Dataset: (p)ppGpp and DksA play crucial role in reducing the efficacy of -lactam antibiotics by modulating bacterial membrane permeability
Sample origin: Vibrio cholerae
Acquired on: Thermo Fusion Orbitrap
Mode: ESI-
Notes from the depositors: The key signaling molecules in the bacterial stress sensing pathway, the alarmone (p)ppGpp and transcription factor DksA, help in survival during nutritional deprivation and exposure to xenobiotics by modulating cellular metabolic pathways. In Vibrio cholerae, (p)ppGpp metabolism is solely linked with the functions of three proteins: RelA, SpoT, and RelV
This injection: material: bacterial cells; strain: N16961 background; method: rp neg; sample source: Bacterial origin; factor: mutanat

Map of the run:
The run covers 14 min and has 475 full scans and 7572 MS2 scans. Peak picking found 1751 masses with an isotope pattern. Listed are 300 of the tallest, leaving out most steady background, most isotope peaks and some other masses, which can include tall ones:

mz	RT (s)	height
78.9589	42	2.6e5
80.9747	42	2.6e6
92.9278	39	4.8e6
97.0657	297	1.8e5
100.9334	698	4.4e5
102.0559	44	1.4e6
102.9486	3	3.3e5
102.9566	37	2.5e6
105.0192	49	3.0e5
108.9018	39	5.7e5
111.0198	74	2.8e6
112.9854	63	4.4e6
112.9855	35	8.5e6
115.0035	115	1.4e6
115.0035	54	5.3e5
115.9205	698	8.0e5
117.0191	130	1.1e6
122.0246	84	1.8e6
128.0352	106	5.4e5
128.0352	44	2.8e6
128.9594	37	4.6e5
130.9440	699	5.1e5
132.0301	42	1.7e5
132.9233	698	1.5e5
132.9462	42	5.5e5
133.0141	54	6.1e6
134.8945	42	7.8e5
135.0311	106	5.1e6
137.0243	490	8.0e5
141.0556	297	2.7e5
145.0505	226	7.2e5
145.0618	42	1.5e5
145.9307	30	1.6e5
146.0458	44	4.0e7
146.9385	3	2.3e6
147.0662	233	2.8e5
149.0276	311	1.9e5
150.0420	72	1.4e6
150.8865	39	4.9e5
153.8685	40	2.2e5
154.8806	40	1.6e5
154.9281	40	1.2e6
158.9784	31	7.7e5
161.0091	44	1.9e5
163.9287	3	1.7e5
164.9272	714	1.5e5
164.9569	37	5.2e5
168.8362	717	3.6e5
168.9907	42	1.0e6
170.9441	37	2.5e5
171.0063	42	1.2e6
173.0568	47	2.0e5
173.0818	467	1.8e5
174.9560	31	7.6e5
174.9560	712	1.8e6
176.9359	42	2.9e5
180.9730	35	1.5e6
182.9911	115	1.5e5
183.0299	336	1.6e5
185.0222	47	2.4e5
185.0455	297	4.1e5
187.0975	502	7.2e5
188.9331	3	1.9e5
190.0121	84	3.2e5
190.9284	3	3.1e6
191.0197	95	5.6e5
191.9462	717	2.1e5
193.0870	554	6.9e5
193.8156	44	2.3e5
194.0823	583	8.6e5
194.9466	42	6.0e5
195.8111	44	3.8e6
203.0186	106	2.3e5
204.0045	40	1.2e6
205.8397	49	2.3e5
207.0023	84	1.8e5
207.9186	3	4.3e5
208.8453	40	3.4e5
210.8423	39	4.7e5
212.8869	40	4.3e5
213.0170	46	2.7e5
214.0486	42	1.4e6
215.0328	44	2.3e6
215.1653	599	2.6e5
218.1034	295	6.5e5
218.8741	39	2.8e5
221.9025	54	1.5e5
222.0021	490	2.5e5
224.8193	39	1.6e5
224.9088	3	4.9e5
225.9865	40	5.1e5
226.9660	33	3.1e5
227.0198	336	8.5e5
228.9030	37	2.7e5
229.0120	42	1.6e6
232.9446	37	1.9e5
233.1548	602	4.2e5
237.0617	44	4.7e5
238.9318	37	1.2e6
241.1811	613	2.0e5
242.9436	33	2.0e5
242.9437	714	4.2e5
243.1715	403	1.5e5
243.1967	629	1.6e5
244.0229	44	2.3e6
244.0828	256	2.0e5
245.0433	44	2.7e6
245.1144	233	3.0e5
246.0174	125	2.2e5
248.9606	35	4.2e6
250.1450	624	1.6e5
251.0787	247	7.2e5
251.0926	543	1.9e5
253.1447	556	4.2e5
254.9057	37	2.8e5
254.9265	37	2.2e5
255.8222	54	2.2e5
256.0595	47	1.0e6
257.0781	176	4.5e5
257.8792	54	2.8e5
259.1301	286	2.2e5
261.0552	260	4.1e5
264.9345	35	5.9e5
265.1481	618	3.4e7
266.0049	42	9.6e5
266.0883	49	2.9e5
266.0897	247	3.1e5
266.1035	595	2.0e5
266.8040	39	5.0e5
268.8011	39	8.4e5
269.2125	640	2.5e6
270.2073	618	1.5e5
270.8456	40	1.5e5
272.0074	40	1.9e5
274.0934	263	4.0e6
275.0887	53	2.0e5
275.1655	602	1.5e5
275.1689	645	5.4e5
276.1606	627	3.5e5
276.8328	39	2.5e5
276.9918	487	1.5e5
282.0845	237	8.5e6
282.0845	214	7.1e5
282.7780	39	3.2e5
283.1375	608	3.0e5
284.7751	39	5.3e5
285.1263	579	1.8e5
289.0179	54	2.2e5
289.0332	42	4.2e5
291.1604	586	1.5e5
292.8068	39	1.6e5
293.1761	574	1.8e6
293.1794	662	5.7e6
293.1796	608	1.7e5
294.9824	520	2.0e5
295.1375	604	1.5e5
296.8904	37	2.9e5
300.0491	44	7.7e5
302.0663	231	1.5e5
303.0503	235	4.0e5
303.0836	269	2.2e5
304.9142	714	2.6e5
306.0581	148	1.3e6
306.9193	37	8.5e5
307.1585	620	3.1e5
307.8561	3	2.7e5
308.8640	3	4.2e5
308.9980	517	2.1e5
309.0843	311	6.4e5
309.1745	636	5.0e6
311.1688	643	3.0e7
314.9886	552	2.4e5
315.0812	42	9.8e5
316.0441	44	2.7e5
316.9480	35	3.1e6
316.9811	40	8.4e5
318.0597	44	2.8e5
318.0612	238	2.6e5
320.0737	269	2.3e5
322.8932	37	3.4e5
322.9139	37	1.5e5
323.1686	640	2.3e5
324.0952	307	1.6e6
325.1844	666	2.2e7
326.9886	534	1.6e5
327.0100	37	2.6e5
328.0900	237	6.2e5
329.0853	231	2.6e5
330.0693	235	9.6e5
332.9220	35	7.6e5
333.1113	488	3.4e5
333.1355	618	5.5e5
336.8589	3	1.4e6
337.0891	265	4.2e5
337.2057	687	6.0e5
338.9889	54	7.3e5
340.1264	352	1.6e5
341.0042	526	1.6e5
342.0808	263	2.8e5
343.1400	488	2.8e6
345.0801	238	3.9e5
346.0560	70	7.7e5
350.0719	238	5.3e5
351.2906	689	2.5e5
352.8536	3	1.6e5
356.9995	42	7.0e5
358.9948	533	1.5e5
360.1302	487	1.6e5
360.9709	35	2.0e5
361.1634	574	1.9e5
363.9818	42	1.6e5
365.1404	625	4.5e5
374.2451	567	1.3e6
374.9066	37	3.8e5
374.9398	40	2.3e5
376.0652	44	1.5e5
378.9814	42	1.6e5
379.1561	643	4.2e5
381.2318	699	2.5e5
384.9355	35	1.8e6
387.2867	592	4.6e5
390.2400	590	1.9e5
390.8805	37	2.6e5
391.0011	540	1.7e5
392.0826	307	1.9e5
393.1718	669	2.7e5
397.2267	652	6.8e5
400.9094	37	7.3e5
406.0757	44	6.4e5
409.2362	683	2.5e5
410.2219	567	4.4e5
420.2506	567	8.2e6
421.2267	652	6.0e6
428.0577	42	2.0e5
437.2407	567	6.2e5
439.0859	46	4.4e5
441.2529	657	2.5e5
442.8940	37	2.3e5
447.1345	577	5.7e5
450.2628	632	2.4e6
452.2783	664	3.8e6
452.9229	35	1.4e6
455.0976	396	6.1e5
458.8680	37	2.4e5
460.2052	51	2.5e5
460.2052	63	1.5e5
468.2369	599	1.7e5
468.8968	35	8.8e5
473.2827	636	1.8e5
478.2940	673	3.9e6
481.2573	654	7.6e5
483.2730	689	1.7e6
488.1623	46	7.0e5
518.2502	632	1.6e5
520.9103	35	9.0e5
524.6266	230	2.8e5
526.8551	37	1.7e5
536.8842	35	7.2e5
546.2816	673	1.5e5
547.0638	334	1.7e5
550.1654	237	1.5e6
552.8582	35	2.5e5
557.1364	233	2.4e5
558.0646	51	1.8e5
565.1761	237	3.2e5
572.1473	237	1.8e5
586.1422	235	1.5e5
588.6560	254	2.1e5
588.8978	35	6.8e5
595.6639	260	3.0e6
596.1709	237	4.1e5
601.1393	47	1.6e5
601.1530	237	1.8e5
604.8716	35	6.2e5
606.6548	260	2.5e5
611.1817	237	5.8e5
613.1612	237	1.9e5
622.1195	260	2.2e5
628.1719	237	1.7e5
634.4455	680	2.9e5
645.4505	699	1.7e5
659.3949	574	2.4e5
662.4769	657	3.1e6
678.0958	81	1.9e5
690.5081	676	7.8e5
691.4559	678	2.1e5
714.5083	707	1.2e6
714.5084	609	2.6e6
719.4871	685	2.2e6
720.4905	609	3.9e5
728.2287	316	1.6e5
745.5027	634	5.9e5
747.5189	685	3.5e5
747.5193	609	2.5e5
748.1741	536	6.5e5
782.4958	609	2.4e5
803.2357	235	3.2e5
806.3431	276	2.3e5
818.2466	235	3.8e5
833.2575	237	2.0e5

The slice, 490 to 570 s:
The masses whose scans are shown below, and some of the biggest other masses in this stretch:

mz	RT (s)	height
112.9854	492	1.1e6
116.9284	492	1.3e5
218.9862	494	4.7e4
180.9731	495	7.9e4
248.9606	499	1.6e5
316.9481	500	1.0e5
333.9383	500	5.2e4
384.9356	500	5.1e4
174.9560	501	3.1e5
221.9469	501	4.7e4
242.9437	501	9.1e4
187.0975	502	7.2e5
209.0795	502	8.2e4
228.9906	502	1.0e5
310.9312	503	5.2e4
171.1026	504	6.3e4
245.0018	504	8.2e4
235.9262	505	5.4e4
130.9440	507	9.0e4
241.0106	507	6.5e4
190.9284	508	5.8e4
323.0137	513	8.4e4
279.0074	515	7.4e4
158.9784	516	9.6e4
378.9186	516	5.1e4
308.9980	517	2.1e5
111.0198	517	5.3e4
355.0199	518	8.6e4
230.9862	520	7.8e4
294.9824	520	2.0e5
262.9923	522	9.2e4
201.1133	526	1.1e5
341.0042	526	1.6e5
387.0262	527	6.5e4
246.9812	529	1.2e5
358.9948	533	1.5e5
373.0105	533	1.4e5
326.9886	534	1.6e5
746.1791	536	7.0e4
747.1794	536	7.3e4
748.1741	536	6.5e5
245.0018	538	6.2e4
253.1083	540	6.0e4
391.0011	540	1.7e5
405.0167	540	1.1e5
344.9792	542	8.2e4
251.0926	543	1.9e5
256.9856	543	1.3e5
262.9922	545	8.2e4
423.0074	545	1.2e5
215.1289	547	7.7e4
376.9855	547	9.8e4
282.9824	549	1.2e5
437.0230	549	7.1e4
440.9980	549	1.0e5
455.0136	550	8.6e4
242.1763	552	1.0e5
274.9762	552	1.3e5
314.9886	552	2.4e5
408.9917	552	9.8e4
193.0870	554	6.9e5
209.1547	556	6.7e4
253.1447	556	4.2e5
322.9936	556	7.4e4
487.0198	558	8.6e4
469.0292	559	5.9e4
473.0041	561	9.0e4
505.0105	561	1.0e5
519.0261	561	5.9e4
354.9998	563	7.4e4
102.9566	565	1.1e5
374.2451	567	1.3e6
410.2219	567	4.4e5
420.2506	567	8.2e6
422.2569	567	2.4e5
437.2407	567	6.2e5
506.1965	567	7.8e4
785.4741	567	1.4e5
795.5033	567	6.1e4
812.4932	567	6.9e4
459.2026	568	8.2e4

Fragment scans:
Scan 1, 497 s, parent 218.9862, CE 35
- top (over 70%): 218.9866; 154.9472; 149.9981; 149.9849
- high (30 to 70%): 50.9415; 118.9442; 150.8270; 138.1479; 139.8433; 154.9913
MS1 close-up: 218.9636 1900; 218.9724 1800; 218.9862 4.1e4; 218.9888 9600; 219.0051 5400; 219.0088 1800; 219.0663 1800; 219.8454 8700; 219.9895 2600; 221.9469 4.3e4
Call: Likely inorganic or metal-containing ion. (p = 0.65)

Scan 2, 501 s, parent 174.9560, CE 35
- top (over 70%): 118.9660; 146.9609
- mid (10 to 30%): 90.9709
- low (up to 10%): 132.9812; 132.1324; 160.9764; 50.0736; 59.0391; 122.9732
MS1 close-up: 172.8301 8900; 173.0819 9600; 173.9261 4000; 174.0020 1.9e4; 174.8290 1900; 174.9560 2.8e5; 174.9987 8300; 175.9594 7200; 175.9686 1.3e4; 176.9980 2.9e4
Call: Probably not a sample metabolite as such: calcium adduct ion, CaC3H3O6-. (p = 0.89)

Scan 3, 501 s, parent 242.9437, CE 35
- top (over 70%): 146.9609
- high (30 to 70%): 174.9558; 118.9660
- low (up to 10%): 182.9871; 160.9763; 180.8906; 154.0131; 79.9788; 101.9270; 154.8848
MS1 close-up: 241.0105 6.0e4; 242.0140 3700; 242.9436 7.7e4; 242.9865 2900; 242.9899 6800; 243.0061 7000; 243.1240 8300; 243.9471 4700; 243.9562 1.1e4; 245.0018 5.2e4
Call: Likely inorganic or metal-containing ion. This scan alone may not settle the call. (p = 0.78)

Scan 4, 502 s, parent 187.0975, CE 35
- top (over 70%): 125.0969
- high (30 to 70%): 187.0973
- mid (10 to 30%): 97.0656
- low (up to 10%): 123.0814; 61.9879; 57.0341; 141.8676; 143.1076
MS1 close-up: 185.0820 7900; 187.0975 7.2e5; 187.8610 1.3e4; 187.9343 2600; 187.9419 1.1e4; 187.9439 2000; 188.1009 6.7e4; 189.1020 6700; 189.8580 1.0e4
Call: C9H15O4-; most likely C9H16O4 as [M-H]-. No structure assigned. (p = 0.88).
Possible structures for C9H16O4 [M-H]- (probability):
- Azelaic acid, O=C(O)CCCCCCCC(=O)O 29%
- not listed 71%
Fragment ions:
- 57.0341: C3H5O-
- 97.0656: C6H9O-
- 123.0814: C8H11O-
- 125.0969: C8H13O-
- 187.0973: precursor

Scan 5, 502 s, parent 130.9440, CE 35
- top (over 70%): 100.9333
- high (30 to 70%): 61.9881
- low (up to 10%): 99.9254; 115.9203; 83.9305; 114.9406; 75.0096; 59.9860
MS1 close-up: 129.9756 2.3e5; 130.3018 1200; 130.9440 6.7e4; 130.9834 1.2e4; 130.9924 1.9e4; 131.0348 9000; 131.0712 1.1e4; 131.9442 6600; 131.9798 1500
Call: Likely inorganic or metal-containing ion. (p = 0.80)

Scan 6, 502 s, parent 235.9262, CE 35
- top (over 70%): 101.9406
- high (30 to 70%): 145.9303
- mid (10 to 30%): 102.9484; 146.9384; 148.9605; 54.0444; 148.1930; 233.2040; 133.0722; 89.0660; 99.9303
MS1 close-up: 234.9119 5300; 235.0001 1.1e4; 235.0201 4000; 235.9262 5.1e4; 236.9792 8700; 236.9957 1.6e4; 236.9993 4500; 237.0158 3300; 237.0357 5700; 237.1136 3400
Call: Likely inorganic or metal-containing ion. (p = 0.80)

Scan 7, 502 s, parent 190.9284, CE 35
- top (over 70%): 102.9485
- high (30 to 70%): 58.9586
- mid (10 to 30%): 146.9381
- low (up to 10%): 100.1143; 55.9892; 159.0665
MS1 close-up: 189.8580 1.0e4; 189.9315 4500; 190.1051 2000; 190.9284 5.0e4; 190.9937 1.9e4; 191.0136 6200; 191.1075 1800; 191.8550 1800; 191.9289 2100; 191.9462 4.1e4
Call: Likely inorganic or metal-containing ion. (p = 0.80)

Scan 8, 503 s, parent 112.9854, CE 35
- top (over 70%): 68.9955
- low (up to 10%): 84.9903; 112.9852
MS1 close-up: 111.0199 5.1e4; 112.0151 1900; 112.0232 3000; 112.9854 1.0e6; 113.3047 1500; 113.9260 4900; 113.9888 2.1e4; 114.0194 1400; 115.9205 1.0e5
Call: Likely Trifluoroacetic acid, O=C(O)C(F)(F)F (C2HF3O2, [M-H]-). (p = 0.81). Likely class: Carboxylic acids and derivatives.
Possible structures for C2HF3O2 [M-H]- (probability):
- Trifluoroacetic acid, O=C(O)C(F)(F)F 81%
- not listed 19%
Fragment ions:
- 68.9955: CF3-
- 112.9852: precursor

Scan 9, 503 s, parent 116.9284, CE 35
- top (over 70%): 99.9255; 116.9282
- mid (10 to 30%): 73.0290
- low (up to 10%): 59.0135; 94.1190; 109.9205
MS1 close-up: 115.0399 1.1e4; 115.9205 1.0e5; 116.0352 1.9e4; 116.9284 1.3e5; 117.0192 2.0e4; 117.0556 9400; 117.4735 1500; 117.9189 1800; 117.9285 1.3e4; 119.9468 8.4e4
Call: No formula scored well. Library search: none.

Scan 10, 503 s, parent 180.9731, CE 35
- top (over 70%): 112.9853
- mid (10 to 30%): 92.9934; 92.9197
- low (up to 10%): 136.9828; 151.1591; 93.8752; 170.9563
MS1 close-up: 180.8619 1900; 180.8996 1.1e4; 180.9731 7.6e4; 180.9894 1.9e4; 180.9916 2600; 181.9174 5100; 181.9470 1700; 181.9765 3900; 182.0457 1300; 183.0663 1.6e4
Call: Likely inorganic or metal-containing ion. This scan alone may not settle the call. (p = 0.78)

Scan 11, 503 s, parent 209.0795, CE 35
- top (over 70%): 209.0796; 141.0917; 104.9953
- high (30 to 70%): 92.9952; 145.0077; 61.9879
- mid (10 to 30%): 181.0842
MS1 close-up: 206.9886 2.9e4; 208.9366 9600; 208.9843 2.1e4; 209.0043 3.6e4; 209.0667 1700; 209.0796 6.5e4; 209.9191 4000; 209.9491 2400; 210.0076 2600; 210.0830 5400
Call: Elutes with scan 4, and the two masses fit one molecule, C9H16O4, as [M-H]- there and [M+Na-2H]- here. That would make the ion C9H14NaO4-.
Fragment ions:
- 92.9952: C3H2NaO2-
- 104.9953: C4H2NaO2-
- 141.0917: C8H13O2-
- 181.0842: C8H14NaO3-
- 209.0796: precursor

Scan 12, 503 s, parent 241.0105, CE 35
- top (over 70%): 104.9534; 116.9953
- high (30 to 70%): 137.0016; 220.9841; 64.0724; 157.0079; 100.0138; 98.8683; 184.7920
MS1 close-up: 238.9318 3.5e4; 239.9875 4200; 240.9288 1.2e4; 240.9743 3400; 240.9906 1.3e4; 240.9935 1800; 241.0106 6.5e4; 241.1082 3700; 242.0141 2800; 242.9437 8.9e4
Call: Composition C6H4F7O2-; not identified further. This scan alone may not settle the call.

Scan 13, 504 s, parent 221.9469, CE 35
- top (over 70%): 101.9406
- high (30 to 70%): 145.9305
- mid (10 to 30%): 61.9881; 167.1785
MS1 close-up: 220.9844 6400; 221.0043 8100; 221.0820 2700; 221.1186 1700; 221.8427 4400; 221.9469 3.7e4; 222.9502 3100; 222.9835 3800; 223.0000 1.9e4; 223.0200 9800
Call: Likely inorganic or metal-containing ion. This scan alone may not settle the call. (p = 0.78)

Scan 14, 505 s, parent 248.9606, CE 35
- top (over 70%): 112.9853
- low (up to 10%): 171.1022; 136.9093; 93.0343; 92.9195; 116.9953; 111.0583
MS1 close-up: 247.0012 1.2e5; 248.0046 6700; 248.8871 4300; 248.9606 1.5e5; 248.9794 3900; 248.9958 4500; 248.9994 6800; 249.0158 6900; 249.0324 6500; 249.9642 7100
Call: No formula scored well. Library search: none.

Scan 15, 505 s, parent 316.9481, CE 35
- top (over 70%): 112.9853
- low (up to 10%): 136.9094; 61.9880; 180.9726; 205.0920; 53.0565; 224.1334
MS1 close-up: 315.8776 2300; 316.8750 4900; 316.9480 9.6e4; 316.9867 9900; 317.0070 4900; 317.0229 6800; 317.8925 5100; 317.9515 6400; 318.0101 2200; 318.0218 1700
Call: Likely inorganic or metal-containing ion. (p = 0.80)

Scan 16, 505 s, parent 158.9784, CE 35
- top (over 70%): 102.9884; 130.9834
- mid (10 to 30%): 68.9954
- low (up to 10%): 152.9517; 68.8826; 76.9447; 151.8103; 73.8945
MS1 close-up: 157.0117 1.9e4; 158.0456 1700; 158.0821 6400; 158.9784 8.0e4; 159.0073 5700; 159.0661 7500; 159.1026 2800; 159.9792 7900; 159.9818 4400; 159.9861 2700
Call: Probably not a sample metabolite as such: magnesium adduct ion, MgC3H3O6-. This scan alone may not settle the call. (p = 0.84)

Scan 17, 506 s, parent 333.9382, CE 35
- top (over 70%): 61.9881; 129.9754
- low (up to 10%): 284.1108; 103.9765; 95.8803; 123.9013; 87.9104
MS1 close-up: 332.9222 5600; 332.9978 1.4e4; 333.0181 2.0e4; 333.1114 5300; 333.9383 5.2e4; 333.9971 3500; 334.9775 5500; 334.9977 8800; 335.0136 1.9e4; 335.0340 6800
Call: Probably not a sample metabolite as such: salt cluster ion, C4NO7F6Na2-. This scan alone may not settle the call. (p = 0.95)

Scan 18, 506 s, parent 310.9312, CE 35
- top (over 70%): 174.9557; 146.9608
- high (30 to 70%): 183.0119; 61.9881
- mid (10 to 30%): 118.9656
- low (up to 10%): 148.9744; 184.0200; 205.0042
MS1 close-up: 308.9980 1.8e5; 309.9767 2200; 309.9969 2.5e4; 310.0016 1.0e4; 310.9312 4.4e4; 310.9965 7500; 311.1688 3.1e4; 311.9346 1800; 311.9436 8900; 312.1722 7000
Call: Likely inorganic or metal-containing ion. (p = 0.80)

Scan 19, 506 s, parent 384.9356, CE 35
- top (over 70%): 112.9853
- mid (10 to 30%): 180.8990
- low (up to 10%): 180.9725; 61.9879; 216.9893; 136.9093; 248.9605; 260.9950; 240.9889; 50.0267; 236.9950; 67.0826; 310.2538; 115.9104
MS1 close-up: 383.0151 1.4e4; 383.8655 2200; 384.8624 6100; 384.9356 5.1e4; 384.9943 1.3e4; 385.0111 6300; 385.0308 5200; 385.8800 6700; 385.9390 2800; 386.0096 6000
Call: Probably not a sample metabolite as such: salt cluster ion, C6O6F9Na2-. (p = 0.94)

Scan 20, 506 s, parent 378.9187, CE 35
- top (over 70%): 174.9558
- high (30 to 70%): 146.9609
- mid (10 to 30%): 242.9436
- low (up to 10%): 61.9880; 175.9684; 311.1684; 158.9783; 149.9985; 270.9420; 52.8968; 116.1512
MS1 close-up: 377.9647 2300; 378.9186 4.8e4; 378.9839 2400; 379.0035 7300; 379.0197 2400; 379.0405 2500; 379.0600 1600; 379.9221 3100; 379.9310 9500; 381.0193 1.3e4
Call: Likely inorganic or metal-containing ion. (p = 0.80)

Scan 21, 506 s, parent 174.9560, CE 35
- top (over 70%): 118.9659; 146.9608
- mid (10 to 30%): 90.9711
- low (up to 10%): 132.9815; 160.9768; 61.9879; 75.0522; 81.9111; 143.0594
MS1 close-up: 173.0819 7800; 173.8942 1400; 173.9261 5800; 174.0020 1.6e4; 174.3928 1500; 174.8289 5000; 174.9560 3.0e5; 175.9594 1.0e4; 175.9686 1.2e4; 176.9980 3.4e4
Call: Probably not a sample metabolite as such: calcium adduct ion, CaC3H3O6-. (p = 0.89)

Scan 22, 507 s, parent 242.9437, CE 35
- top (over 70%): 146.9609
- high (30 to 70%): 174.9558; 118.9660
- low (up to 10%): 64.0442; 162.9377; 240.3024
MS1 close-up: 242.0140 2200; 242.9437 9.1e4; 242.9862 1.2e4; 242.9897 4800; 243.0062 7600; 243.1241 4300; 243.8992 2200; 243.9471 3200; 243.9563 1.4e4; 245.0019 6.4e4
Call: Likely inorganic or metal-containing ion. This scan alone may not settle the call. (p = 0.78)

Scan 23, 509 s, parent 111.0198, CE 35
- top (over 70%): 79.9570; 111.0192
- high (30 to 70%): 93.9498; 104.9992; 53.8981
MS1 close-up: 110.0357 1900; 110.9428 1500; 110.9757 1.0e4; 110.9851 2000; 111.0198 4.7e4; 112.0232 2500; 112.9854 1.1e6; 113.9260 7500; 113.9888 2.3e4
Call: Likely inorganic or metal-containing ion. (p = 0.65)

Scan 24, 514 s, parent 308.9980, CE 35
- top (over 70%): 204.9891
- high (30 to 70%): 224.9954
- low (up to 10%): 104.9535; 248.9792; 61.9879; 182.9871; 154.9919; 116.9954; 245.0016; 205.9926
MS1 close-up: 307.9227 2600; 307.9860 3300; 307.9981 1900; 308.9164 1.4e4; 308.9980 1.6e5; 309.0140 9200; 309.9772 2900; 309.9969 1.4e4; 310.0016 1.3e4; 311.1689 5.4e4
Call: Ion formula probably C7H5F7NaO4-. This ion alone may not settle the call. (p = 0.86).
Fragment ions:
- 182.9871: C6F5O-
- 224.9954: C6H3F5NaO2-
- 248.9792: C7F7O2-

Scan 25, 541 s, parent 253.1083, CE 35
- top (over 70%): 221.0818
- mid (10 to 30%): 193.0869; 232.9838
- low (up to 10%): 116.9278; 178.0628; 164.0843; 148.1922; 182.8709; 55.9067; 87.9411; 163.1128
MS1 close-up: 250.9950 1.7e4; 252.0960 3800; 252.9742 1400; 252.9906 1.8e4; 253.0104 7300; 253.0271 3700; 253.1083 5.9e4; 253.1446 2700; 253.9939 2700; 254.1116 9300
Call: Composition C13H17O5-; not identified further. (p = 0.99).
Fragment ions:
- 163.1128: C11H15O-
- 193.0869: C11H13O3-
- 221.0818: C12H13O4-

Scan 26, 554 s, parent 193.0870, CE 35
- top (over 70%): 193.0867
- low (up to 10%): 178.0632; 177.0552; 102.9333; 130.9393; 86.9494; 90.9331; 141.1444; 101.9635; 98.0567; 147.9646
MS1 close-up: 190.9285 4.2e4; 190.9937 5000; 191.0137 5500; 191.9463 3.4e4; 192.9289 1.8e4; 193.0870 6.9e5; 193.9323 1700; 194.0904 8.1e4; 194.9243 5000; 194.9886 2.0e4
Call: C11H13O3-; most likely C11H14O3 as [M-H]-. No structure assigned. (p = 0.96).
Fragment ions:
- 177.0552: C10H9O3-
- 178.0632: C10H10O3-•
- 193.0867: precursor

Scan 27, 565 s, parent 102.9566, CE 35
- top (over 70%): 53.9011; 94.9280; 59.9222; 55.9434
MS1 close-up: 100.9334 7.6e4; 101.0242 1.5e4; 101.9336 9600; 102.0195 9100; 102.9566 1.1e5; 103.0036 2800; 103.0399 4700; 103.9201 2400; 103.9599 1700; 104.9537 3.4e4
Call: Likely inorganic or metal-containing ion. (p = 0.65)

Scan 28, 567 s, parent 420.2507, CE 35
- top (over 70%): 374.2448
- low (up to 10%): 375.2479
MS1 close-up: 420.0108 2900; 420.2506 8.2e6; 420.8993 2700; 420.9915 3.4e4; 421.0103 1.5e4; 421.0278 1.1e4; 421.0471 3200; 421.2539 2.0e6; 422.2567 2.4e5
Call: Composition C22H34N3O5-; not identified further. (p = 0.96). Likely class: Benzene and substituted derivatives.
Fragment ions:
- 374.2448: C21H32N3O3-

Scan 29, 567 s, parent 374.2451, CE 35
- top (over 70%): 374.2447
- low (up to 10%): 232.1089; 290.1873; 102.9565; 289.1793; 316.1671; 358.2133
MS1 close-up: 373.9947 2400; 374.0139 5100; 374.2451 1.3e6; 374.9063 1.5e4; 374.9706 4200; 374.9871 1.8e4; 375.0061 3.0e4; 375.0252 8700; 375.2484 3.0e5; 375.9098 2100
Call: Comes out with scan 28, and the two masses fit one molecule, C21H33N3O3, as [M+HCOO]- there and [M-H]- here. Tentatively CC(C)(C)C(=O)Nc1cc(NC(=O)C(C)(C)C)cc(NC(=O)C(C)(C)C)c1 (C21H33N3O3, [M-H]-). (p = 0.64).
Possible structures for C21H33N3O3 [M-H]- (probability):
- CC(C)(C)C(=O)Nc1cc(NC(=O)C(C)(C)C)cc(NC(=O)C(C)(C)C)c1 64%
- CC(C)(C)C(=O)Nc1ccc(NC(=O)C(C)(C)C)c(NC(=O)C(C)(C)C)c1 3%
- not listed 33%
Fragment ions:
- 232.1089: C12H14N3O2-
- 289.1793: C16H23N3O2-•
- 290.1873: C16H24N3O2-
- 316.1671: C17H22N3O3-
- 358.2133: C20H28N3O3-
- 374.2447: precursor

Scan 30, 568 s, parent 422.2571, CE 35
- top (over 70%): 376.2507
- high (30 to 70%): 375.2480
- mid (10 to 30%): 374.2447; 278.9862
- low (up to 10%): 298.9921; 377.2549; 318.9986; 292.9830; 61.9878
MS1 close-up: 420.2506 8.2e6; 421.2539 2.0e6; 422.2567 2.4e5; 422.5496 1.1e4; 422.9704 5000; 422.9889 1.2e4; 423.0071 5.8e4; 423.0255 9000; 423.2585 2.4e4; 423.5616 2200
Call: Ion formula probably C22H34N3O5-. What was isolated is the M+2 isotope of that ion.

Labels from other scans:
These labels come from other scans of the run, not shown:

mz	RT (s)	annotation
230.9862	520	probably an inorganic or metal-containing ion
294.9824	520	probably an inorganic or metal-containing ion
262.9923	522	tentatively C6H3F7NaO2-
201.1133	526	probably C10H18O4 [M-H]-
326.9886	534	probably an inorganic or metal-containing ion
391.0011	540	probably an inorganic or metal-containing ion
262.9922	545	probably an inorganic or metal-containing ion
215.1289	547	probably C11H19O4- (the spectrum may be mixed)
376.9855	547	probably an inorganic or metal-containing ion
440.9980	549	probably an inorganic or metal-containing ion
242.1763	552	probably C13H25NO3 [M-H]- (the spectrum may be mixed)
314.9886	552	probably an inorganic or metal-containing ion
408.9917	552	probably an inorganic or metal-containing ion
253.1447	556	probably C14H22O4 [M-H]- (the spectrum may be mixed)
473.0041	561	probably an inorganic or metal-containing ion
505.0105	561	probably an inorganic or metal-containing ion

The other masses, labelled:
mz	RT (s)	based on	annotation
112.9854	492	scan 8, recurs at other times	likely Trifluoroacetic acid, C2HF3O2 [M-H]-, usually a lab contaminant (perhaps background, or a peak's tail)
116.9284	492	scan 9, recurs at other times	unlabelled (perhaps background, or a peak's tail)
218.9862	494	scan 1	probably an inorganic or metal-containing ion
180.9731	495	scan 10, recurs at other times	probably an inorganic or metal-containing ion (perhaps background, or a peak's tail)
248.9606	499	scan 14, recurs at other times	unlabelled (perhaps background, or a peak's tail)
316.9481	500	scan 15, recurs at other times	probably an inorganic or metal-containing ion (perhaps background, or a peak's tail)
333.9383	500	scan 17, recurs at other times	probably a salt cluster ion (perhaps background, or a peak's tail)
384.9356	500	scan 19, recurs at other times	probably a salt cluster ion (perhaps background, or a peak's tail)
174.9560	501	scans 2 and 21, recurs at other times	probably a calcium adduct ion (perhaps background, or a peak's tail)
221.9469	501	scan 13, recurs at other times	probably an inorganic or metal-containing ion (perhaps background, or a peak's tail)
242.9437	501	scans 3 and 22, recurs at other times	probably an inorganic or metal-containing ion (perhaps background, or a peak's tail)
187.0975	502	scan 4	probably C9H16O4 [M-H]-
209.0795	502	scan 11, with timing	probably [M+Na-2H]- of the molecule that gives 187.0975 (C9H16O4)
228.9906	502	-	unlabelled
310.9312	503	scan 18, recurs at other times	probably an inorganic or metal-containing ion (perhaps background, or a peak's tail)
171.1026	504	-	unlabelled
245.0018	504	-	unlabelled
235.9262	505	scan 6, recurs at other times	probably an inorganic or metal-containing ion (perhaps background, or a peak's tail)
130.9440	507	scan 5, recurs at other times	probably an inorganic or metal-containing ion (perhaps background, or a peak's tail)
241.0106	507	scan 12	probably C6H4F7O2-
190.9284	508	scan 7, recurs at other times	probably an inorganic or metal-containing ion (perhaps background, or a peak's tail)
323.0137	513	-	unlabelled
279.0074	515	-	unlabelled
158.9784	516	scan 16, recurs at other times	probably a magnesium adduct ion (perhaps background, or a peak's tail)
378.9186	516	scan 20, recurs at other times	probably an inorganic or metal-containing ion (perhaps background, or a peak's tail)
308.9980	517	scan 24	tentatively C7H5F7NaO4-
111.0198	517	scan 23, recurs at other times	probably an inorganic or metal-containing ion (perhaps background, or a peak's tail)
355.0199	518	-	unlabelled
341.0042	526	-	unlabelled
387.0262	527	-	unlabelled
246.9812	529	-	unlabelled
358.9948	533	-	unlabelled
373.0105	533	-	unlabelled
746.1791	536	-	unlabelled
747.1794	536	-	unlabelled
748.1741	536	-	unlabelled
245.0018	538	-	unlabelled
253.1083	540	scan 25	C13H17O5-
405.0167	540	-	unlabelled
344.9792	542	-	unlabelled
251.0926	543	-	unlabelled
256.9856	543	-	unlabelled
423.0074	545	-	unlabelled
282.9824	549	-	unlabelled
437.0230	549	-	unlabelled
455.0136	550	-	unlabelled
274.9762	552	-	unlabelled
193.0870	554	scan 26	probably C11H14O3 [M-H]-
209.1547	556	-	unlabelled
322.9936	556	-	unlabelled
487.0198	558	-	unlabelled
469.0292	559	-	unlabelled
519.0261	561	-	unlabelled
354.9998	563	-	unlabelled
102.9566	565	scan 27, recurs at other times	probably an inorganic or metal-containing ion (perhaps background, or a peak's tail)
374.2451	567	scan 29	tentatively CC(C)(C)C(=O)Nc1cc(NC(=O)C(C)(C)C)cc(NC(=O)C(C)(C)C)c1, C21H33N3O3 [M-H]-, usually a lab contaminant
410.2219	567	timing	probably [M+Cl]- of the molecule that gives 374.2451 (C21H33N3O3), usually a lab contaminant
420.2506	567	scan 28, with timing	probably [M+HCOO]- of the molecule that gives 374.2451 (C21H33N3O3), usually a lab contaminant
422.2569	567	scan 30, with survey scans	probably an isotope peak of 420.2506
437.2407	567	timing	probably [M+NO3]- of the molecule that gives 374.2451 (C21H33N3O3), usually a lab contaminant
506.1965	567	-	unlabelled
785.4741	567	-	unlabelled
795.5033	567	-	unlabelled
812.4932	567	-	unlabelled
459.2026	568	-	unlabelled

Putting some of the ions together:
- At 502 s, 2 masses probably come from one molecule, C9H16O4: 187.0975 [M-H]- and 209.0795 [M+Na-2H]-.
- At 567 s, 4 masses probably come from one molecule, tentatively CC(C)(C)C(=O)Nc1cc(NC(=O)C(C)(C)C)cc(NC(=O)C(C)(C)C)c1 (C21H33N3O3), usually a lab contaminant: 374.2451 [M-H]-, 420.2506 [M+HCOO]-, 410.2219 [M+Cl]- and 437.2407 [M+NO3]-.